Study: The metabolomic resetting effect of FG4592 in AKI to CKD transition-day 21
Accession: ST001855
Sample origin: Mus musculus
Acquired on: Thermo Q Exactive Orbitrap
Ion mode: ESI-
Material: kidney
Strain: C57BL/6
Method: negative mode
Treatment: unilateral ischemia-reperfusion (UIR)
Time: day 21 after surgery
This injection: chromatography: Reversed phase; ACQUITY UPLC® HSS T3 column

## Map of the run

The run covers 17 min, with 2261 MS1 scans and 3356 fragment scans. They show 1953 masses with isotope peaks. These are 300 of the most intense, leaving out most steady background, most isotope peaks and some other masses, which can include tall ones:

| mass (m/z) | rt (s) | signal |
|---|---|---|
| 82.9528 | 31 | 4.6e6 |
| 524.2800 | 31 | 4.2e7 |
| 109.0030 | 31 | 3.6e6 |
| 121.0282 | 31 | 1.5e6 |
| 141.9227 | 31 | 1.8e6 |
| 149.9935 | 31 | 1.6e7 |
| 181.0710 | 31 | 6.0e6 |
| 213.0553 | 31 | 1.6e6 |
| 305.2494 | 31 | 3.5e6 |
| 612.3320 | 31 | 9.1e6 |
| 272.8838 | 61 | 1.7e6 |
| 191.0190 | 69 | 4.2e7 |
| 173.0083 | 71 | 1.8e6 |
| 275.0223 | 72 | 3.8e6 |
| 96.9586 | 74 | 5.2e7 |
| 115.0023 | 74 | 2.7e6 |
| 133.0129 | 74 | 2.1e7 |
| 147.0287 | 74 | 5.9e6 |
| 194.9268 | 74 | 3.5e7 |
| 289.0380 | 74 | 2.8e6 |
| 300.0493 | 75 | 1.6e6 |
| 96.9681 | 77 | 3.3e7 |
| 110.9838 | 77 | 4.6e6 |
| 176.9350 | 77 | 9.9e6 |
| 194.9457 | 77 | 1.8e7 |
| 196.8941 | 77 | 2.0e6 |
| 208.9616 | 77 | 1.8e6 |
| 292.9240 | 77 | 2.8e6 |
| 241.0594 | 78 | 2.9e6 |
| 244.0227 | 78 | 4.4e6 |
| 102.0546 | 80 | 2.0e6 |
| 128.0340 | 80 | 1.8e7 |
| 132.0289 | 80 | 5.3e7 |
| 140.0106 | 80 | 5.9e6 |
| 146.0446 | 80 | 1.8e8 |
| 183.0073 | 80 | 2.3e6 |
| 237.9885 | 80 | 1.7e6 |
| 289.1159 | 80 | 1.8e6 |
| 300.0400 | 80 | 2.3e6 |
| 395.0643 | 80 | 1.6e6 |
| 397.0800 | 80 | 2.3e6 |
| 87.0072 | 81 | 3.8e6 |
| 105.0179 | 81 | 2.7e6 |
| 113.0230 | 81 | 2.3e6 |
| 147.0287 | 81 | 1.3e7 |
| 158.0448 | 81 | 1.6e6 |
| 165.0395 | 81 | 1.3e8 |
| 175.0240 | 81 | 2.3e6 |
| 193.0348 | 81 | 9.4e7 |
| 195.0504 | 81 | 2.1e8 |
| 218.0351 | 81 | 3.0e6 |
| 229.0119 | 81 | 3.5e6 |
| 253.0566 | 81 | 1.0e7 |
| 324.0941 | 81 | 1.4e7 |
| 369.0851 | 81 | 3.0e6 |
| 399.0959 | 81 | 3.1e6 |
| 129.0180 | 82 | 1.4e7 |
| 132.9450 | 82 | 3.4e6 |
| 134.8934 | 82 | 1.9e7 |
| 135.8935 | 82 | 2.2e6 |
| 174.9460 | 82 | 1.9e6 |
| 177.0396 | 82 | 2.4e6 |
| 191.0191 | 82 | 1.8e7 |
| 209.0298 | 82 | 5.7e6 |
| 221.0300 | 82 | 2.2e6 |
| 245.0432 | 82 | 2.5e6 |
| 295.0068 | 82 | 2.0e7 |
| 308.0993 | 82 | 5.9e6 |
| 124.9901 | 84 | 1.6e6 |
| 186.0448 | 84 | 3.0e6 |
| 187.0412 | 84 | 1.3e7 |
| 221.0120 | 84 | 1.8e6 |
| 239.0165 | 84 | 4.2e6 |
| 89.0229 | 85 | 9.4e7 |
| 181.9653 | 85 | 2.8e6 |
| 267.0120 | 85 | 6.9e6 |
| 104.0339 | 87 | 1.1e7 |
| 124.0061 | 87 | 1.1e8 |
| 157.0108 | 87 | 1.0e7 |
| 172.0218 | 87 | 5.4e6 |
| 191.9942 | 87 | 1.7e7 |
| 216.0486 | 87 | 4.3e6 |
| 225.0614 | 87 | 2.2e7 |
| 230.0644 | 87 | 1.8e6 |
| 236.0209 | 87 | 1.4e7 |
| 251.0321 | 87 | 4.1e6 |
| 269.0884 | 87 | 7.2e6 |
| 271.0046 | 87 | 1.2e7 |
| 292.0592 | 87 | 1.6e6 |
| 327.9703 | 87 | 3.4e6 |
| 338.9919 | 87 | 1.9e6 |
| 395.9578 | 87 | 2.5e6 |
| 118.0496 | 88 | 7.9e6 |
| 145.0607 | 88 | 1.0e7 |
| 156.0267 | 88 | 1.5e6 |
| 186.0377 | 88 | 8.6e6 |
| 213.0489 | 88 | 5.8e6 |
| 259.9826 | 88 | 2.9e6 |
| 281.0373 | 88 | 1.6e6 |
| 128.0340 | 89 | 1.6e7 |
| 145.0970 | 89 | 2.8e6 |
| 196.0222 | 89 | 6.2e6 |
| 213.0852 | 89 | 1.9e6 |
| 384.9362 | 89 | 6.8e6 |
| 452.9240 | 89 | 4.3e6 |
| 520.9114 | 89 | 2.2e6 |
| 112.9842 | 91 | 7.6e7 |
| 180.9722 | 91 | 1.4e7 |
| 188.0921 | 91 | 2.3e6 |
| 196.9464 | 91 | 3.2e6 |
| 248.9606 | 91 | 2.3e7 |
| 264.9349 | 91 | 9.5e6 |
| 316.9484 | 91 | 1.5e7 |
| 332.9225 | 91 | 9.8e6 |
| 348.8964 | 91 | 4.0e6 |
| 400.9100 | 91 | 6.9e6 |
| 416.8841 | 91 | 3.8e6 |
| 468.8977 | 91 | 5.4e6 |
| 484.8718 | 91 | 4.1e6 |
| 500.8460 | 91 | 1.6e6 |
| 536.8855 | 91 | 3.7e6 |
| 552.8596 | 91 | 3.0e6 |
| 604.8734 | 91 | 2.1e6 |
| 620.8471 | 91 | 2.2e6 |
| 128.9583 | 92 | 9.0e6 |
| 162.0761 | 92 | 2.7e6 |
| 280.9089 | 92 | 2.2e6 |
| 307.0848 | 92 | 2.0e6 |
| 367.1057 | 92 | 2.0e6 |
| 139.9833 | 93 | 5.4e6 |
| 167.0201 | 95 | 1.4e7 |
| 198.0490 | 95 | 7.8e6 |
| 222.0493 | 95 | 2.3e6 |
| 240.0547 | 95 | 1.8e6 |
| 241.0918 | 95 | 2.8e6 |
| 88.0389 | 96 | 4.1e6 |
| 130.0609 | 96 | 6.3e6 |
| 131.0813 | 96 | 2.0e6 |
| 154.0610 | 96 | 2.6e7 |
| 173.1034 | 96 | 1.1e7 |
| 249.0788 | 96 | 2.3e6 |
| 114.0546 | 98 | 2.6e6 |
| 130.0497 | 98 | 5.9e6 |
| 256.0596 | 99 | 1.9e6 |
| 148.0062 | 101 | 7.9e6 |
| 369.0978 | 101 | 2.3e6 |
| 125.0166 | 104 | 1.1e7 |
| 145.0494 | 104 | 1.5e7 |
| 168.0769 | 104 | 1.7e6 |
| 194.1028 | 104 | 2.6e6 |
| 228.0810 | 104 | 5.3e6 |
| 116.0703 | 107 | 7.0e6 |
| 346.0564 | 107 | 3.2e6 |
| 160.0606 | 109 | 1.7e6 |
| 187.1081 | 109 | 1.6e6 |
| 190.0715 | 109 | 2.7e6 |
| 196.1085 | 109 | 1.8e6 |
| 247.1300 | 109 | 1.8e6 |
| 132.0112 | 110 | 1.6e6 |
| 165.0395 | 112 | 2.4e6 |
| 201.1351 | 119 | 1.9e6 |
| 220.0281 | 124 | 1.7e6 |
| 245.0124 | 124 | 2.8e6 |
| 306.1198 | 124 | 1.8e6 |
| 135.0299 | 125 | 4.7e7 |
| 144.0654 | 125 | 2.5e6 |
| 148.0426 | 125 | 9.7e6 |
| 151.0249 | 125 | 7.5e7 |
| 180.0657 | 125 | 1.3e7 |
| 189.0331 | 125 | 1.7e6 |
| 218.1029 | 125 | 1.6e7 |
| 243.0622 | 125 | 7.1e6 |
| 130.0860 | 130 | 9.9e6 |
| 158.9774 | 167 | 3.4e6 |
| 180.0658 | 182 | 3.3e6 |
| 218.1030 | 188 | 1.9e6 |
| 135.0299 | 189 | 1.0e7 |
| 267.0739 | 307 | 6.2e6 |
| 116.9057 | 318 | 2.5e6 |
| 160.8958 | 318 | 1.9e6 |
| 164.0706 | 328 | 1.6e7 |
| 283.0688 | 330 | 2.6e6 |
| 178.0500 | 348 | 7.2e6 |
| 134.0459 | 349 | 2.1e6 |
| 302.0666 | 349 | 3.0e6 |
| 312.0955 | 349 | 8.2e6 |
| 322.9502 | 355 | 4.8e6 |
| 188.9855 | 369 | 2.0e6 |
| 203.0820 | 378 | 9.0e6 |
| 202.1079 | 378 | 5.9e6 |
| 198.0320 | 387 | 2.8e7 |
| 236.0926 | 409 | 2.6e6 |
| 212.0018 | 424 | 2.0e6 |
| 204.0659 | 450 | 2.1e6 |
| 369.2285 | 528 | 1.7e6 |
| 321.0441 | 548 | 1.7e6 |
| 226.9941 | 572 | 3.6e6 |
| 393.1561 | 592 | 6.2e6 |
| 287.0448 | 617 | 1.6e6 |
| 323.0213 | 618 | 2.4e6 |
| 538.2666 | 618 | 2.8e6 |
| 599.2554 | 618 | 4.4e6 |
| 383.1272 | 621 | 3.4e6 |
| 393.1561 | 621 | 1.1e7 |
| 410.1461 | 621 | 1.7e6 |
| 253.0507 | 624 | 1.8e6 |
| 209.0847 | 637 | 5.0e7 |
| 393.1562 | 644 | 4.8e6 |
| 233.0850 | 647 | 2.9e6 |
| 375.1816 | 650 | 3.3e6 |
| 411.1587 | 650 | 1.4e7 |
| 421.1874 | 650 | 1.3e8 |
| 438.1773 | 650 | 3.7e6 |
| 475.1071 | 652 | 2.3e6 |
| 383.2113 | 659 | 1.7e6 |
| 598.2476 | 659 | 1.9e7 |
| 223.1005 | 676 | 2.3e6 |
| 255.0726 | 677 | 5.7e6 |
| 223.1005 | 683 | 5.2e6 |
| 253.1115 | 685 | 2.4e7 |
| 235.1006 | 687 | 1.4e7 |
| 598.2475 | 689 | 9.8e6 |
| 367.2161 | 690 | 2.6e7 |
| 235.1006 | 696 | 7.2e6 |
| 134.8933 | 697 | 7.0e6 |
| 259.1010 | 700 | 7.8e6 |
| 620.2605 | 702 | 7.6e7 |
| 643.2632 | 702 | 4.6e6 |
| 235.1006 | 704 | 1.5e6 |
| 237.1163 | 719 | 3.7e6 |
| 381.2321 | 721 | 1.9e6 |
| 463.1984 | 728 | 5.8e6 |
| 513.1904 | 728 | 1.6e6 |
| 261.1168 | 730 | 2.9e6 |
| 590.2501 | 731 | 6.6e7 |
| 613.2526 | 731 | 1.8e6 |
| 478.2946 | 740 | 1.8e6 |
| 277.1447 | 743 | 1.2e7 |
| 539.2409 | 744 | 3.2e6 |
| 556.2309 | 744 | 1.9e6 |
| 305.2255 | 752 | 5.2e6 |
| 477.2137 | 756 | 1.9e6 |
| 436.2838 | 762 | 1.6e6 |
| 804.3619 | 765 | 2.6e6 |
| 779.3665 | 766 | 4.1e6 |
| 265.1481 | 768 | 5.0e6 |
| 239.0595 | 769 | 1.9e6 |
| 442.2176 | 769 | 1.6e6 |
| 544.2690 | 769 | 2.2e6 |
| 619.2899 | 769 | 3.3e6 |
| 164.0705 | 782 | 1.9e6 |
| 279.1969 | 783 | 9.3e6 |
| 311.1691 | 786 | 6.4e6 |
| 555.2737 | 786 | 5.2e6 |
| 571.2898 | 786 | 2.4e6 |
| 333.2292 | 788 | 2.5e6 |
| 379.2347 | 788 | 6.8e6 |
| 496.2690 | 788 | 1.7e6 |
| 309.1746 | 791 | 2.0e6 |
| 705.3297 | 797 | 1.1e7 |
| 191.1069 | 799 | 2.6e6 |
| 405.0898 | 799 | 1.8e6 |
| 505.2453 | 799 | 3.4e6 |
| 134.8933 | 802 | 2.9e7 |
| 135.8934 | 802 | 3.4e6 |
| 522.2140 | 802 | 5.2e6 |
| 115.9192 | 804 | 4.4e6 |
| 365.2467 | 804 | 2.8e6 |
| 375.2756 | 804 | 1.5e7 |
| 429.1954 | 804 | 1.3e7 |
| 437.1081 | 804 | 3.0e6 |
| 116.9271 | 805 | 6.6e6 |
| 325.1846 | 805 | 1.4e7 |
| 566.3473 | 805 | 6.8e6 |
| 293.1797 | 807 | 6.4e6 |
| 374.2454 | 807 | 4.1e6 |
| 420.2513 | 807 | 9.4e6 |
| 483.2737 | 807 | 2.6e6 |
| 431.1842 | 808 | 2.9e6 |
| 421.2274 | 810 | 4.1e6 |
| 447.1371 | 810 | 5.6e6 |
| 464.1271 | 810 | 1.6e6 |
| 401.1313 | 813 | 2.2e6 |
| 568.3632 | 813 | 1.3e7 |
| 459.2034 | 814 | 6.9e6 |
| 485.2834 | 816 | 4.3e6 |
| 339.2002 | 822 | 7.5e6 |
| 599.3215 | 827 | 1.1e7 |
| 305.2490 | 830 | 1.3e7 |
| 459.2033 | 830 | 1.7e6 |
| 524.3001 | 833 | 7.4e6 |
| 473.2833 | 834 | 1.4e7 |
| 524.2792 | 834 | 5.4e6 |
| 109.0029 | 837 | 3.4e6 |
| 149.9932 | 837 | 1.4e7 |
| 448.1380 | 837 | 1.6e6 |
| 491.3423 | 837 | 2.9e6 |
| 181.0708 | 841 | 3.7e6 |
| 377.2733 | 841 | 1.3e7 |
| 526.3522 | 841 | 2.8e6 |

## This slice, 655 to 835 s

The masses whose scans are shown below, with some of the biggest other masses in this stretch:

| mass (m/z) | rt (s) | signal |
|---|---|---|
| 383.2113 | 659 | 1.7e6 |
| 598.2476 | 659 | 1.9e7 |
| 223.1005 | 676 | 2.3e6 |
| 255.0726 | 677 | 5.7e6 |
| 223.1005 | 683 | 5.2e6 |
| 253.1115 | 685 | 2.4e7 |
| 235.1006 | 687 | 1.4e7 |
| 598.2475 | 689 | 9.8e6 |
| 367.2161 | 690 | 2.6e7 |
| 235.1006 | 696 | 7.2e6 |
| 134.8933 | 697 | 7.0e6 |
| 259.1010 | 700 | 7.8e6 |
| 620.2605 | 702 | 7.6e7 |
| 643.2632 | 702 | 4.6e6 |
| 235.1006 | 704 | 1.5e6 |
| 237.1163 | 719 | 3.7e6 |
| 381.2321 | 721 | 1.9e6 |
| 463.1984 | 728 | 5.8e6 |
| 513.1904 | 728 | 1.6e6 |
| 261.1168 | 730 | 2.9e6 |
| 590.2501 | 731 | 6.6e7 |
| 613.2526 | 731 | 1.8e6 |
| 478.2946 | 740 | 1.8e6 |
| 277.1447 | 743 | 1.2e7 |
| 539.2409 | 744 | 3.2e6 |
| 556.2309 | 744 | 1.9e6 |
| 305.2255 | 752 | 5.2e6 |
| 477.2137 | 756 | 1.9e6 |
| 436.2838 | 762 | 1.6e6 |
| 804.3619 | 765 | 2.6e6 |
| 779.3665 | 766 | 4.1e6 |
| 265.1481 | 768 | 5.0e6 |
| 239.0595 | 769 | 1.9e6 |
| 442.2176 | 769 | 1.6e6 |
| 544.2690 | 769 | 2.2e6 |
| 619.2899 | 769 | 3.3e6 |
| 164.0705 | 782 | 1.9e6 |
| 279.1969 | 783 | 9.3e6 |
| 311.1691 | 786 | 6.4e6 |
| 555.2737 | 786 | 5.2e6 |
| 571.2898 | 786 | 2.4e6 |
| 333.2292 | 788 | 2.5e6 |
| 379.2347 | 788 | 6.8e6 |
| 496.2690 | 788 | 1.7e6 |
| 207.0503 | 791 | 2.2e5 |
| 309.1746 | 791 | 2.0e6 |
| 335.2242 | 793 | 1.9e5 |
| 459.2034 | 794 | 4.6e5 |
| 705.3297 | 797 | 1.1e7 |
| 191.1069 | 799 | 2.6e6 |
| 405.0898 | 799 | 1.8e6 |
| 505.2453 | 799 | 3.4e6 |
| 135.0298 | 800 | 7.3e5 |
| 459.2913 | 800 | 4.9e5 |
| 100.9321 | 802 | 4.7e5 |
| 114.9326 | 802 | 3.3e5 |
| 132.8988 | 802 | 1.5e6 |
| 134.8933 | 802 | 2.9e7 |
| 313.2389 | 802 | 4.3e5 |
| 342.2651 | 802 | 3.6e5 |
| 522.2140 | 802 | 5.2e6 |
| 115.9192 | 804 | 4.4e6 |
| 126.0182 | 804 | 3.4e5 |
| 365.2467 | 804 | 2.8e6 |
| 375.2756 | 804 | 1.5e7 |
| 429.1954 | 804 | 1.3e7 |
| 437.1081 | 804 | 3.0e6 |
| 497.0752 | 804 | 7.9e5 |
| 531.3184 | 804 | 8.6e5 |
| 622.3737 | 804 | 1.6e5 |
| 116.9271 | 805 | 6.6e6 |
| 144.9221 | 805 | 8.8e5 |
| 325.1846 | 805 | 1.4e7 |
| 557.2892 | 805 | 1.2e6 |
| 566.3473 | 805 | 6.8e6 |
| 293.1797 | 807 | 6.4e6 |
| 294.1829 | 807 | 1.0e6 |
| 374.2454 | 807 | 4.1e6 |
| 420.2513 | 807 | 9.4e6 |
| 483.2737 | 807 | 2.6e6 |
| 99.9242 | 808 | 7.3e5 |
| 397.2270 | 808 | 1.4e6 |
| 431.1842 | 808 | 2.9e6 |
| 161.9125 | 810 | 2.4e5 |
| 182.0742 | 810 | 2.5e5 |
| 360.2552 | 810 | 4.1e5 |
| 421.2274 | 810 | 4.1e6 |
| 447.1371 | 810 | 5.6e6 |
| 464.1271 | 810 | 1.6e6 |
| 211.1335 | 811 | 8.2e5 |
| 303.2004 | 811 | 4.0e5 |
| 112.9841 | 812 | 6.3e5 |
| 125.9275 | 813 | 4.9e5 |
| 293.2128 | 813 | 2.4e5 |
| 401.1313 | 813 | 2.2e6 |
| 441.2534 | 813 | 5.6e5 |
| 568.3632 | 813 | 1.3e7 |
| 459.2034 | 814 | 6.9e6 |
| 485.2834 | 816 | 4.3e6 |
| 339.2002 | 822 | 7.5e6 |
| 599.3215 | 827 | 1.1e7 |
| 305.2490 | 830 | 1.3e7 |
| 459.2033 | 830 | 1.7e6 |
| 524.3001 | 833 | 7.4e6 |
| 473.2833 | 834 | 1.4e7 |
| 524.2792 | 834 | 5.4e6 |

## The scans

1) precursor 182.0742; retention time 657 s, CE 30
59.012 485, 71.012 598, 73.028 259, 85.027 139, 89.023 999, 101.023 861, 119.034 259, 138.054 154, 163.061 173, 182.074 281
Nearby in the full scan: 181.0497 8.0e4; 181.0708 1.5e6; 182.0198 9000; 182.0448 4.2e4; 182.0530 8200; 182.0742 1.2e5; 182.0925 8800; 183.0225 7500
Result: [M-H]- of C6H14O6; probably Mannitol, OCC(O)C(O)C(O)C(O)CO or a near isomer. Confidence 0.85. Likely class: Organooxygen compounds. What was isolated is the M+1 isotope of that ion.

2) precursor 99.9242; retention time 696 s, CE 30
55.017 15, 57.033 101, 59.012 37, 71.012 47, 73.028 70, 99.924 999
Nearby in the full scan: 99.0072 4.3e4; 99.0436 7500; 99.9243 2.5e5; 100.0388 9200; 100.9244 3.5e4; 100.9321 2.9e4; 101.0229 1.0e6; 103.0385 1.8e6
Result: No confident formula. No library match.

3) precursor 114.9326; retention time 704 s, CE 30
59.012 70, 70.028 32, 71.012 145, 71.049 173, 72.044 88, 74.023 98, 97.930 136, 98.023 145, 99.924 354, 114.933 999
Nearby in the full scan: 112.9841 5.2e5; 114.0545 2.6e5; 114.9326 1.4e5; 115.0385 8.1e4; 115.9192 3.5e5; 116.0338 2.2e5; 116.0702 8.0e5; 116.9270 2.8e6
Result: No confident formula. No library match.

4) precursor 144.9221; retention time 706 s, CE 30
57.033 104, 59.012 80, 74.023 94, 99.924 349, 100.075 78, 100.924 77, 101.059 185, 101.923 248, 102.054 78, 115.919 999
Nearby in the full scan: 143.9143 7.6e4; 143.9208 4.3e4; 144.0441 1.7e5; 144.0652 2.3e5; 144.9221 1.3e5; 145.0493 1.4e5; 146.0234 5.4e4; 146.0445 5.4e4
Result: Reads as iron adduct ion (FeC2HO4-). Confidence 0.87. The spectrum may be mixed.

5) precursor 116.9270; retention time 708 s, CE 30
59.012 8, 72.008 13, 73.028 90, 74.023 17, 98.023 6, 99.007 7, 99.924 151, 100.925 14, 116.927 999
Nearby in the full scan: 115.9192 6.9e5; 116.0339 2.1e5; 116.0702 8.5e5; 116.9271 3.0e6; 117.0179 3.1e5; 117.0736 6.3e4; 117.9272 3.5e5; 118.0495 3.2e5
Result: No confident formula. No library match.

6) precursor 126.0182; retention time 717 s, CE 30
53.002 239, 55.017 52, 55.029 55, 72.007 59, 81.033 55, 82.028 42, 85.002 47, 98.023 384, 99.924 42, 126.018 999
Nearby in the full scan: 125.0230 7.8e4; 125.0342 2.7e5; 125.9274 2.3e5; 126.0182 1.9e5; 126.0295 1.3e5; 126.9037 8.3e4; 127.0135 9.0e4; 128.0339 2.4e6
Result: Mass differences fit CO to 98.023. Likely formula C5H5NO3 ([M-H]-, ion C5H4NO3-). Confidence 0.77. The spectrum may be mixed.

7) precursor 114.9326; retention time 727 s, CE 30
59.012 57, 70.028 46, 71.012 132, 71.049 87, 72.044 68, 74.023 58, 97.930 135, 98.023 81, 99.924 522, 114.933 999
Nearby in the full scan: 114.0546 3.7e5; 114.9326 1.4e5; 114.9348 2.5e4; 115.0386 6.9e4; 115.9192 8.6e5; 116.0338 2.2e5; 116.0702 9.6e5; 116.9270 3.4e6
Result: No confident formula. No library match. The spectrum may be mixed.

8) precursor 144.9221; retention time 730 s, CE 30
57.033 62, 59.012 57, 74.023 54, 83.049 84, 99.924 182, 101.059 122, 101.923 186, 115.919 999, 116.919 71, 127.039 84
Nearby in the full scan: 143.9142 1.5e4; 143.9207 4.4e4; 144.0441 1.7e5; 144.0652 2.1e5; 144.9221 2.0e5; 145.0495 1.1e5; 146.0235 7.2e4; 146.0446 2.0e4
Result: Reads as iron adduct ion (FeC2HO4-). A better scan would help confirm this. Confidence 0.85.

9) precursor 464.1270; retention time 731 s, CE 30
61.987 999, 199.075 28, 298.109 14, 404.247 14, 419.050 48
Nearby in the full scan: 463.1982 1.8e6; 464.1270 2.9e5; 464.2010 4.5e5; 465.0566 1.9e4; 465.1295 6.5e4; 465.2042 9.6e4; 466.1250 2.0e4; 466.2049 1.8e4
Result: Candidate ion formulas, none certain: C24H22N3O5S- 0.08. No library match. The spectrum may be mixed.

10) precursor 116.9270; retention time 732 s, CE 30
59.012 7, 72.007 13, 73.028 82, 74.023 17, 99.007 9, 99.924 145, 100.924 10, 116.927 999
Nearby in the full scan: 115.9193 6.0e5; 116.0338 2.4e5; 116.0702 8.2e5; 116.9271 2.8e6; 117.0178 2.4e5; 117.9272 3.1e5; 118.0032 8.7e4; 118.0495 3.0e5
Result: No confident formula. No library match.

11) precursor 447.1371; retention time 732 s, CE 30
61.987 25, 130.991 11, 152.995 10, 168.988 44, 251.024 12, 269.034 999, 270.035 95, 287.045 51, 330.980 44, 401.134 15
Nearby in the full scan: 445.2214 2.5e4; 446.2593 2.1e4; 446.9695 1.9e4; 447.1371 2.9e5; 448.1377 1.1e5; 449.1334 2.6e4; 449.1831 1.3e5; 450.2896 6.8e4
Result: No confident formula. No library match.

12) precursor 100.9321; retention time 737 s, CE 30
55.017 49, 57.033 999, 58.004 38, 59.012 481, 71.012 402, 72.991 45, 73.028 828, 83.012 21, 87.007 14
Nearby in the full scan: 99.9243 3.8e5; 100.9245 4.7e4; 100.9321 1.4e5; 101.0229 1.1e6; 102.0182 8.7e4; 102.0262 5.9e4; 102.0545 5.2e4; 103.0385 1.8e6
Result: No confident formula. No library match. The spectrum may be mixed.

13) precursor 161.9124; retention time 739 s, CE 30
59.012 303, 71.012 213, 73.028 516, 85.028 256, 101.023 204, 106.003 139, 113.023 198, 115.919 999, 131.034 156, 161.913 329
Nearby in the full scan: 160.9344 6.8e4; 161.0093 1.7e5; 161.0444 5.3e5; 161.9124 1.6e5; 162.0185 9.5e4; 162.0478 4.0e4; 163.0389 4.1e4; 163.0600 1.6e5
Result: No confident formula. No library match. The spectrum may be mixed.

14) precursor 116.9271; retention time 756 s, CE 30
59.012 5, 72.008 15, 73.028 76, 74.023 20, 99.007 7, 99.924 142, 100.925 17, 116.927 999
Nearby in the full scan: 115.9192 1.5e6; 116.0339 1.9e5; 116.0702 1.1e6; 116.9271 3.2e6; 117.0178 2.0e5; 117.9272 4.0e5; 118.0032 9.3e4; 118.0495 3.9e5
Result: No confident formula. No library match.

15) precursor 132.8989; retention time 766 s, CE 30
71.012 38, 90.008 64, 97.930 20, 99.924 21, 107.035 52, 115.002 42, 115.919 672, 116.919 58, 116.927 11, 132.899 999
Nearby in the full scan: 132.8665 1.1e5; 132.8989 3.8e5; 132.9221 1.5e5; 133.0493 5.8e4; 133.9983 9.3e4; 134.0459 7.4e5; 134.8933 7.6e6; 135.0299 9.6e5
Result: No confident formula. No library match.

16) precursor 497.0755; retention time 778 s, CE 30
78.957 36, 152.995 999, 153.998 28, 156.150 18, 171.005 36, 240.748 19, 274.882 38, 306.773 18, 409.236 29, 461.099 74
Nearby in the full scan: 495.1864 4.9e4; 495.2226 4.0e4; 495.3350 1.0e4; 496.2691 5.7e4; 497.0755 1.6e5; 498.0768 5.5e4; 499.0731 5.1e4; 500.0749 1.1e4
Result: Candidate ion formulas, none certain: C21H22ClN2O8S- 0.11. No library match.

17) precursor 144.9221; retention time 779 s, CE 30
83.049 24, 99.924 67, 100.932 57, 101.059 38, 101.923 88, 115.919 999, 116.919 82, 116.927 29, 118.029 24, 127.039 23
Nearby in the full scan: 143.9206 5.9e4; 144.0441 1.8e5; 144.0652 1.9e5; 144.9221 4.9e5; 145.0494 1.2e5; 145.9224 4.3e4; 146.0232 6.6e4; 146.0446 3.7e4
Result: Reads as inorganic or metal-containing ion. Confidence 0.80.

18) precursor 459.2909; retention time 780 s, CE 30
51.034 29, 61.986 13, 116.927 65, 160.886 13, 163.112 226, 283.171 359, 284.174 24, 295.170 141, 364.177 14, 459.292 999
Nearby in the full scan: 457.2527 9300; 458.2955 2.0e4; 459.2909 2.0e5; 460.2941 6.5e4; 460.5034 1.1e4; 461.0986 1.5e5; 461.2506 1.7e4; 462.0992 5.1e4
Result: No confident formula. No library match.

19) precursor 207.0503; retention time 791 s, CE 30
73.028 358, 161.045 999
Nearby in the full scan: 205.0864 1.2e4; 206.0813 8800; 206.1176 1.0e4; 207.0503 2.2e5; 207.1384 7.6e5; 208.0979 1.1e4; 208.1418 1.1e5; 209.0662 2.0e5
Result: Mass differences fit CH2O2 to 161.045. The ion is C7H11O7-. A better scan would help confirm this. Confidence 0.98. The spectrum may be mixed.

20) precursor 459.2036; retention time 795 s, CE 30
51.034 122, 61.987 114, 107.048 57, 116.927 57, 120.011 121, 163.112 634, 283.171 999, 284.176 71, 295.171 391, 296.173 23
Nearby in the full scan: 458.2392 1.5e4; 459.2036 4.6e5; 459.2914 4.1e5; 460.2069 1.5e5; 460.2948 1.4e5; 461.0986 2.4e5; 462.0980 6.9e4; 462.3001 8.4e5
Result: Mass differences fit C6H8O6 to 283.171. Candidate ion formulas, none certain: C23H31N4O4S- 0.11. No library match.

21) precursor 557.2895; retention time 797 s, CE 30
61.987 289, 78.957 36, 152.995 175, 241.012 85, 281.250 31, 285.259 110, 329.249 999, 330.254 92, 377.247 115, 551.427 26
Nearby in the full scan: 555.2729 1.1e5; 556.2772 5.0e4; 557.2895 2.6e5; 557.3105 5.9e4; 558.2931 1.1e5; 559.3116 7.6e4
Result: The ion is C28H46O9P-. Confidence 0.95. Likely class: Glycerophospholipids. A better scan would help confirm this.

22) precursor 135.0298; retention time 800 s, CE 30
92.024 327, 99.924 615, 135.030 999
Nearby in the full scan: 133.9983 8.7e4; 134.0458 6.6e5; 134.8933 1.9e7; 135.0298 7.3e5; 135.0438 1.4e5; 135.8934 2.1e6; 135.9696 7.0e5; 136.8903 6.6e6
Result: Mass differences fit HNCO to 92.024. Best ion formula, uncertain: C5H3N4O-. The spectrum may be mixed.

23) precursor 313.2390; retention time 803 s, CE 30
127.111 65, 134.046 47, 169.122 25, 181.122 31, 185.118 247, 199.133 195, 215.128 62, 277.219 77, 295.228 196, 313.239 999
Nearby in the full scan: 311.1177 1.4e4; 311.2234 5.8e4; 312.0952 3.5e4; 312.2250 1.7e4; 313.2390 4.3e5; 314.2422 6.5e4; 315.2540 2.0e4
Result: Likely formula C18H34O4 ([M-H]-, ion C18H33O4-). Confidence 0.99.
Possible structures for C18H34O4 [M-H]- (probability): CCCCCCC1OC1C(O)CCCCCCCCC(=O)O (in silico) 0.15; 8-[3-(1-hydroxyoctyl)oxiran-2-yl]octanoic acid, CCCCCCCC(O)C1OC1CCCCCCCC(=O)O 0.03; other 0.82

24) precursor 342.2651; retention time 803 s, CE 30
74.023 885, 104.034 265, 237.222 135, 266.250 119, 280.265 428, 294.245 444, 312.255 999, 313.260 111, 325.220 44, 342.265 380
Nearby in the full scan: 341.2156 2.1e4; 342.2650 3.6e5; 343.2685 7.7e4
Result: Mass differences fit CH2O to 312.255. [M-H]- of C19H37NO4; probably Ser-C16:0, CCCCCCCCCCCCCCCC(=O)NC(CO)C(=O)O or a near isomer. Confidence 0.86. Likely class: Carboxylic acids and derivatives.

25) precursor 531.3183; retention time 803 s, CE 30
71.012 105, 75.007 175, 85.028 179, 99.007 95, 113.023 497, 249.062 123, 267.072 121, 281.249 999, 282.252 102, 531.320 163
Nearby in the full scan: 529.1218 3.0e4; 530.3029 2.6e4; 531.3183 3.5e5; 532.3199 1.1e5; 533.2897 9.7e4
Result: Likely formula C27H48O10 ([M-H]-, ion C27H47O10-). Confidence 0.95.
Possible structures for C27H48O10 [M-H]- (probability): CCCCCCCCC=CCCCCCCCC(=O)OCC(O)COC1OC(C(=O)O)C(O)C(O)C1O (in silico) 0.08; CCCCCCCCC=CCCCCCCCC(=O)OCC(CO)OC1OC(C(=O)O)C(O)C(O)C1O (in silico) 0.05; CCCCCCCCC=CCCCCCCCC(=O)OC(CO)COC1OC(C(=O)O)C(O)C(O)C1O (in silico) 0.04; other 0.83

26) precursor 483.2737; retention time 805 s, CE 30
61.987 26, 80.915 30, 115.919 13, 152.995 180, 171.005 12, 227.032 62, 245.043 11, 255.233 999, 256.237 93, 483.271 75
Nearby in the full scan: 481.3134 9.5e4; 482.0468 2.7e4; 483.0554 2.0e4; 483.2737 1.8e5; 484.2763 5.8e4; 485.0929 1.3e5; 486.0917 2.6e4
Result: Level 3: LPG 16:0 | C22H45O9P | [M-H]-.

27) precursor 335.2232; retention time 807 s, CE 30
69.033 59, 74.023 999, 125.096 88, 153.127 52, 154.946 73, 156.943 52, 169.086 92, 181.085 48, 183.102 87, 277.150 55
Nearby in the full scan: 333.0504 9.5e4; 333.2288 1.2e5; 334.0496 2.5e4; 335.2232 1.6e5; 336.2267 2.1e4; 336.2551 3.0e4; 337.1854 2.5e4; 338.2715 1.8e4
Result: Best ion formula, uncertain: C18H32NaO4-. This ion alone may not settle the call. Much of the strong signal is not assigned to this ion.

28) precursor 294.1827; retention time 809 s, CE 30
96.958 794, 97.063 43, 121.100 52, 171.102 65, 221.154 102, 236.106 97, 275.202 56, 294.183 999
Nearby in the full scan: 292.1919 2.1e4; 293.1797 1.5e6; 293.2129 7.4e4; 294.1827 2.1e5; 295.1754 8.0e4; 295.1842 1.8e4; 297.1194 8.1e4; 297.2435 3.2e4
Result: [M-H]- of C14H30O4S; a weak lead is 11-methyltridecyl hydrogen sulfate, CCC(C)CCCCCCCCCCOS(=O)(=O)O or something close to it. Confidence 0.51. Likely class: Organic sulfuric acids and derivatives. What was isolated is the M+1 isotope of that ion.

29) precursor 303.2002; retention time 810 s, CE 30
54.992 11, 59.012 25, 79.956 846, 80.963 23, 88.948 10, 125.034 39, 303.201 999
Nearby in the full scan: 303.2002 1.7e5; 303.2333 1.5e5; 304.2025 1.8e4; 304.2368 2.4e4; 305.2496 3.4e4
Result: Candidate ion formulas, none certain: C16H31O3S- 0.38. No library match.

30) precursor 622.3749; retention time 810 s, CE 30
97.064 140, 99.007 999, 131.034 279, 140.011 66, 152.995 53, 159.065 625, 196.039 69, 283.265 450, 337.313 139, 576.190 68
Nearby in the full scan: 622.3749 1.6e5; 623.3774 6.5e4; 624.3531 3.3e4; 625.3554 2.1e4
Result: A weak lead: PC 22:1;O2, C30H58NO10P, [M-H]-. Confidence 0.52.

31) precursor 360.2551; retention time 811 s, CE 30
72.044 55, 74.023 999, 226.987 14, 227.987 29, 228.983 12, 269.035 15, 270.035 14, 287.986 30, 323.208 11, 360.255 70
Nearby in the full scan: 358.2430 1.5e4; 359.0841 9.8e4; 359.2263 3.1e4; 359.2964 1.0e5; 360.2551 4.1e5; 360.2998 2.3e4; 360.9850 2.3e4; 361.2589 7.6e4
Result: Low-mass fragments fit 74.023 C2H4NO2-, 72.044 C3H6NO-. Commonly read as 74.023 (glycinate), though other structures fit. Candidate ion formulas, none certain: C19H38NO3S- 0.54; C22H34NO3- 0.30. If right, neutral C19H39NO3S, [M-H]-. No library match.

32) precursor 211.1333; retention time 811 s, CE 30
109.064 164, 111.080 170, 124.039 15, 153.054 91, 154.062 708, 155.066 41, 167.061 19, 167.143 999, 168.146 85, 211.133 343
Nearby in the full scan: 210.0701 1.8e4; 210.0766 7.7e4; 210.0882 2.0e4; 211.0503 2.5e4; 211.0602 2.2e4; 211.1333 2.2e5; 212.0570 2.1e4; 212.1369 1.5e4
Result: Likely formula C12H20O3 ([M-H]-, ion C12H19O3-). Confidence 0.98.
Possible structures for C12H20O3 [M-H]- (probability): 2-tert-butyl-5,5-dimethyl-4-oxohex-2-enoic acid, CC(C)(C)C(=O)C=C(C(=O)O)C(C)(C)C 0.06; 3,3-bis(2-methylpropyl)oxolane-2,5-dione, CC(C)CC1(CC(C)C)CC(=O)OC1=O 0.06; 3,5-ditert-butyl-5-hydroxyfuran-2-one, CC(C)(C)C1=CC(O)(C(C)(C)C)OC1=O 0.06; 3,4-ditert-butyloxolane-2,5-dione, CC(C)(C)C1C(=O)OC(=O)C1C(C)(C)C 0.03; other 0.79

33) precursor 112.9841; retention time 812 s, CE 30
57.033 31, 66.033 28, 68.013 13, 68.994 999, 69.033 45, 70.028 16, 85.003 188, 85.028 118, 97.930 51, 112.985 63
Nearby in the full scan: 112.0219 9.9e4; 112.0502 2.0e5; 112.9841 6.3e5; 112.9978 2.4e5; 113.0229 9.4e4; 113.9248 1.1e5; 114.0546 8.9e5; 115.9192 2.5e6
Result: Mass differences fit CO2 to 68.994. Likely Trifluoroacetic acid, O=C(O)C(F)(F)F (C2HF3O2, [M-H]-). Confidence 0.77. Likely class: Carboxylic acids and derivatives. A better scan would help confirm this.
Possible structures for C2HF3O2 [M-H]- (probability): Trifluoroacetic acid, O=C(O)C(F)(F)F 0.77; other 0.23

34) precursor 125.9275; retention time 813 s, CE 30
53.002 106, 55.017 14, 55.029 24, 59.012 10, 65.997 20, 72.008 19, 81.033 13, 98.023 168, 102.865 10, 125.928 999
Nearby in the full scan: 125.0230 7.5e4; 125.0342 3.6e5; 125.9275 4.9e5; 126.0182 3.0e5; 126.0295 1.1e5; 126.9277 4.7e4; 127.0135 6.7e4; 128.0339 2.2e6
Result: No confident formula. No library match.

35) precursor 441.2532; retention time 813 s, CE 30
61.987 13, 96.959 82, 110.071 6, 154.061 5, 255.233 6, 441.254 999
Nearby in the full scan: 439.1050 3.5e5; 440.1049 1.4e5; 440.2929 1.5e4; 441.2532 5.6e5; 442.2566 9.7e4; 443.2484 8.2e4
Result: Candidate ion formulas, none certain: C21H37N4O4S- 0.26. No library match.

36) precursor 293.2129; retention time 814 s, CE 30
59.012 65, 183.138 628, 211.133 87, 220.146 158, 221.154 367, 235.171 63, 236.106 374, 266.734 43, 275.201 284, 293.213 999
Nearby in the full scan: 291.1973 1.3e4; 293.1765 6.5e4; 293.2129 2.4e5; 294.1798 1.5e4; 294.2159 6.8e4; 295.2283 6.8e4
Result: Likely formula C18H30O3 ([M-H]-, ion C18H29O3-). Confidence 0.98.

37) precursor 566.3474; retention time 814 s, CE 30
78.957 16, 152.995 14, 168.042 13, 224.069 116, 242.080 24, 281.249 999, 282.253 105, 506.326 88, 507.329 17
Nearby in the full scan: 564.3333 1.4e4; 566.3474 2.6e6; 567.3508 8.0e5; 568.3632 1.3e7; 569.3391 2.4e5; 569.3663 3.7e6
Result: Level 3: LPC 18:1 | C26H52NO7P | [M+HCOO]-. Double-bond position and branching are not determined.

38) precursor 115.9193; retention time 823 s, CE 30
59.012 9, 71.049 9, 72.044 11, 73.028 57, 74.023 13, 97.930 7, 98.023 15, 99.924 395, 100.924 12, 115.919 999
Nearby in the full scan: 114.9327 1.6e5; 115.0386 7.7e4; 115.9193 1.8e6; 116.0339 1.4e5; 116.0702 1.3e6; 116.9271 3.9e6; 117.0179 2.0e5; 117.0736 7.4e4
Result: Reads as inorganic or metal-containing ion. Confidence 0.80.

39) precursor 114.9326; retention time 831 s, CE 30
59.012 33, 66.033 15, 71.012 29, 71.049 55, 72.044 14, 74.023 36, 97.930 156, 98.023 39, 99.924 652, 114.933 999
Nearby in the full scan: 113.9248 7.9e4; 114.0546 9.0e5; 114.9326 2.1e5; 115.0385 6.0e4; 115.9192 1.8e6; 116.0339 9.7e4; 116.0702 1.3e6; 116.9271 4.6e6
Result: No confident formula. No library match.

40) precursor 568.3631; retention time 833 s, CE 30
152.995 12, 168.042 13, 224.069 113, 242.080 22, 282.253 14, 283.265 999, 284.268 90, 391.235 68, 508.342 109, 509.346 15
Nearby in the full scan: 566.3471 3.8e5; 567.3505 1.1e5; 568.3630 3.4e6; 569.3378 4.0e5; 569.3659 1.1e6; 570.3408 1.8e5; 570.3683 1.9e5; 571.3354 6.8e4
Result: lysophosphatidylcholine; LPC 18:0; C26H54NO7P; [M+HCOO]-.

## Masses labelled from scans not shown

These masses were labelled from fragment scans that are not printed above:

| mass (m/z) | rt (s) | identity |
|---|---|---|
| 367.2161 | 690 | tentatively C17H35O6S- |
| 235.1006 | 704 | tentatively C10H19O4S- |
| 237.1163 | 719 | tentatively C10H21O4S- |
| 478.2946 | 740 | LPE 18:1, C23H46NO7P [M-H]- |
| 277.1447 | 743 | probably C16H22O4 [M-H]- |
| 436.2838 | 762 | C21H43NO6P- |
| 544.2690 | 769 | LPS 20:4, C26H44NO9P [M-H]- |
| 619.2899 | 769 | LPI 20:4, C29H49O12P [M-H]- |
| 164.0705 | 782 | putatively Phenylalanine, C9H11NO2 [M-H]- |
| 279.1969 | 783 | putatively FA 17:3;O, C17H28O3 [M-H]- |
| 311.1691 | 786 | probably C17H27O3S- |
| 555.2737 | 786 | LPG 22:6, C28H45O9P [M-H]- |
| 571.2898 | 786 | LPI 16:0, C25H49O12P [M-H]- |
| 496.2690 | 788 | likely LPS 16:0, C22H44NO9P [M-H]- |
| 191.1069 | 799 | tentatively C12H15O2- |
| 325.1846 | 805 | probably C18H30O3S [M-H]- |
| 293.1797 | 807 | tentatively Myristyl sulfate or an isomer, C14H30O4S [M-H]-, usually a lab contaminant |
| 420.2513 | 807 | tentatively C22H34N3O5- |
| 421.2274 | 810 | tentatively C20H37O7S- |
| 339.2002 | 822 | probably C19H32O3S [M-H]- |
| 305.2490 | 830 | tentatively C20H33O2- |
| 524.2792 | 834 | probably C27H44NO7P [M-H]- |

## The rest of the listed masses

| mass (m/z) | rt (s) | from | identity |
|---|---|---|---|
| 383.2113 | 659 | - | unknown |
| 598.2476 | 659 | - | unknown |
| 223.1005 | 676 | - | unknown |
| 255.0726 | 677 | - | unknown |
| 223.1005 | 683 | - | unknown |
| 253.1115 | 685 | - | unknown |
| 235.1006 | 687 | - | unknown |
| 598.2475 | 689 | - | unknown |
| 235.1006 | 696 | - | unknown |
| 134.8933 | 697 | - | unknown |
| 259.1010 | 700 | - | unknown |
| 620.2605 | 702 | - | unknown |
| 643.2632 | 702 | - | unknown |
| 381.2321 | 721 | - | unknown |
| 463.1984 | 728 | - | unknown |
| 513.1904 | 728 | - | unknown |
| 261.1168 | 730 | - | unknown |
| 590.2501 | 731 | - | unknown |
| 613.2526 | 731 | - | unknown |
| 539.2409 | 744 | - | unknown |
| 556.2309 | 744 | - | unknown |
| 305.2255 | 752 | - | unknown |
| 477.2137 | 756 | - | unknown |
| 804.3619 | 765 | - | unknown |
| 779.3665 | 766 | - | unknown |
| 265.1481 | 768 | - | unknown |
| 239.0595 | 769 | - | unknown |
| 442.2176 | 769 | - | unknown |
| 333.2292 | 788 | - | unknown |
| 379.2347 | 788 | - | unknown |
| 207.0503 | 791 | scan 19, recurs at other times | probably C7H11O7- (the spectrum may be mixed) (perhaps background, or a peak's tail) |
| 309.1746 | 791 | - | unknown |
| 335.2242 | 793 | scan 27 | tentatively C18H32NaO4- (the spectrum may be mixed) |
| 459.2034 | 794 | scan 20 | unknown |
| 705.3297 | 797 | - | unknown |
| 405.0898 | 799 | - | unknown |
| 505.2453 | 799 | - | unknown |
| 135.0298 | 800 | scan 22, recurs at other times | tentatively C5H3N4O- (the spectrum may be mixed) (perhaps background, or a peak's tail) |
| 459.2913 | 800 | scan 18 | unknown |
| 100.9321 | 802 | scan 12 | unknown |
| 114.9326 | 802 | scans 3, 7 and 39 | unknown |
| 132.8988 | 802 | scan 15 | unknown |
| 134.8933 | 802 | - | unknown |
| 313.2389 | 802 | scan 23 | probably C18H34O4 [M-H]- |
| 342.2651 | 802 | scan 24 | likely Ser-C16:0 or an isomer, C19H37NO4 [M-H]- |
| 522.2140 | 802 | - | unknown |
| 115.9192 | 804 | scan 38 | probably an inorganic or metal-containing ion |
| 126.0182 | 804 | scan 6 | probably C5H5NO3 [M-H]- (the spectrum may be mixed) |
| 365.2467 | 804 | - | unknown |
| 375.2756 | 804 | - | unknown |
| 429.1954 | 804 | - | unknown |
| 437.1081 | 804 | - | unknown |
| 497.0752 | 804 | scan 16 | unknown |
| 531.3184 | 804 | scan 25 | probably C27H48O10 [M-H]- |
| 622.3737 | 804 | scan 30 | tentatively PC 22:1;O2, C30H58NO10P [M-H]- |
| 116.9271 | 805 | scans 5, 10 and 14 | unknown |
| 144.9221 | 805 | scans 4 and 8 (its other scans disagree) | probably an iron adduct ion |
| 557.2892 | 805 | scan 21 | probably C28H46O9P- |
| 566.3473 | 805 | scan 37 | LPC 18:1, C26H52NO7P [M+HCOO]- |
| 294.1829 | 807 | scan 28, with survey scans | probably an isotope peak of 293.1797 |
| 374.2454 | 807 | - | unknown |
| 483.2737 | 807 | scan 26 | LPG 16:0, C22H45O9P [M-H]- |
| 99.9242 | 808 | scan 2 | unknown |
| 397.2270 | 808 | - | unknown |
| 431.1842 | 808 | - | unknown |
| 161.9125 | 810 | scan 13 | unknown |
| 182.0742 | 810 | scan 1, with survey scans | probably an isotope peak of 181.0708 |
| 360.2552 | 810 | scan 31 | unknown |
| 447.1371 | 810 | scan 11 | unknown |
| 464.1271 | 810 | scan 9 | unknown |
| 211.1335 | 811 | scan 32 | probably C12H20O3 [M-H]- |
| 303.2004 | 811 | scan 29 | unknown |
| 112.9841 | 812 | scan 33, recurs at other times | likely Trifluoroacetic acid, C2HF3O2 [M-H]-, usually a lab contaminant (perhaps background, or a peak's tail) |
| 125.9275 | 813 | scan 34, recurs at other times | unknown (perhaps background, or a peak's tail) |
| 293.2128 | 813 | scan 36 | probably C18H30O3 [M-H]- |
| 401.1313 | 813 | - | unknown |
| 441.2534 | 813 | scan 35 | unknown |
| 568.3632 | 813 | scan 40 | LPC 18:0, C26H54NO7P [M+HCOO]- |
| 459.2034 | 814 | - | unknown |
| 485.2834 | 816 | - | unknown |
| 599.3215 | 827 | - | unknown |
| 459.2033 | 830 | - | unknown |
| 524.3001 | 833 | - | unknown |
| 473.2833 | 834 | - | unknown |